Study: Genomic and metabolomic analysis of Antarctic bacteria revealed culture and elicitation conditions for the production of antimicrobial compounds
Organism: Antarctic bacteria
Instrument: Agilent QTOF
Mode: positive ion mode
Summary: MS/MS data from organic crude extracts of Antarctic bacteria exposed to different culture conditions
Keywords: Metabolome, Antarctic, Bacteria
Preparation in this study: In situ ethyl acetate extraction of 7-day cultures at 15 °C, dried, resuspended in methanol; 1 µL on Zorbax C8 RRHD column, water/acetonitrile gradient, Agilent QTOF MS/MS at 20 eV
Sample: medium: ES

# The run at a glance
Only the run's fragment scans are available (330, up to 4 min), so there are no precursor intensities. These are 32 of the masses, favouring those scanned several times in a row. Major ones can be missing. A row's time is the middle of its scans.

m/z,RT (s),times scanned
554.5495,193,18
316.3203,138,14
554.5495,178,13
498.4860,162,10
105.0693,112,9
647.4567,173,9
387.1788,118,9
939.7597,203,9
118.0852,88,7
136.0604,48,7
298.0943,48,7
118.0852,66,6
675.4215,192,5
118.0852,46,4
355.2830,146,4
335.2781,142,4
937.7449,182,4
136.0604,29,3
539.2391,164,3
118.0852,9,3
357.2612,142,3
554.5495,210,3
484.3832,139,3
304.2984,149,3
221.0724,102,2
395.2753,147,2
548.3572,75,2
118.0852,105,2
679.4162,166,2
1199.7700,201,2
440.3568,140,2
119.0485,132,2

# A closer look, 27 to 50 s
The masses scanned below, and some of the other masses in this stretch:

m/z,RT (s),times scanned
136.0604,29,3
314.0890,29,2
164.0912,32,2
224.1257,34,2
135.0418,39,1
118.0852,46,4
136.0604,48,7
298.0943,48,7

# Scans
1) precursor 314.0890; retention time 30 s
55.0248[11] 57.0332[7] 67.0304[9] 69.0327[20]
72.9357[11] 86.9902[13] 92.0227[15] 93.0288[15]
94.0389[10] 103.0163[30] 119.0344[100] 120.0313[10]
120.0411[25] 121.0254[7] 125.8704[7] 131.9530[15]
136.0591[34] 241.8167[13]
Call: Likely formula C11H15N5O4S ([M+H]+, ion C11H16N5O4S+). (p = 0.92).
Ranked candidates for C11H15N5O4S [M+H]+:
- 5'-Deoxy-5'-(methylsulfinyl)adenosine, C[S+]([O-])CC1OC(n2cnc3c(N)ncnc32)C(O)C1O 21%
- not listed 79%
Assigned peaks:
- 136.0591 C4H10NO4+
- 121.0254 C2H5N2O4+
- 94.0389 C4H4N3+
- 92.0227 C4H2N3+
- 86.9902 C3H3OS+
- 69.0327 C4H5O+
- 67.0304 C3H3N2+
- 57.0332 C3H5O+

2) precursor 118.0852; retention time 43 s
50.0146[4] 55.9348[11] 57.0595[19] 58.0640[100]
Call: The ion is C5H12NO2+. (p = 1.00). Likely class: Carboxylic acids and derivatives.
Assigned peaks:
- 58.0640 C3H8N+

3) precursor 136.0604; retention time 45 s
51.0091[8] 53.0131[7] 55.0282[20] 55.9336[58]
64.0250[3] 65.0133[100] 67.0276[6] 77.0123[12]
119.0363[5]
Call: The ion is C5H6N5+. (p = 1.00).
Assigned peaks:
- 119.0363 C5H3N4+
- 77.0123 C4HN2+
- 67.0276 C3H3N2+
- 65.0133 C3HN2+
- 55.0282 C2H3N2+
- 53.0131 C2HN2+

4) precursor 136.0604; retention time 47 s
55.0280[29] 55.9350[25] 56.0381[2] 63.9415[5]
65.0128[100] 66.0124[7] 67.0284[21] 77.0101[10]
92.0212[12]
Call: Tentative: Adenine (C5H5N5, [M+H]+), Nc1ncnc2[nH]cnc12, or a close isomer. Belongs to Organoheterocyclic compounds > Imidazopyrimidines.
Assigned peaks:
- 67.0284 C3H3N2+
- 65.0128 C3HN2+
- 55.0280 C2H3N2+

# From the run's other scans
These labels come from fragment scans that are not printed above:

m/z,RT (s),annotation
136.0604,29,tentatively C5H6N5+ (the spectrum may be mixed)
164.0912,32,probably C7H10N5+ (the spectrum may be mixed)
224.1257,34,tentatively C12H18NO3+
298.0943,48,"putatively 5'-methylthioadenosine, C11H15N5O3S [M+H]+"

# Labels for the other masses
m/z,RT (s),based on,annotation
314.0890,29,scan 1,probably C11H15N5O4S [M+H]+
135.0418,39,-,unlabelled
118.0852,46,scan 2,C5H12NO2+
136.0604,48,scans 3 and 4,"tentatively Adenine or an isomer, C5H5N5 [M+H]+"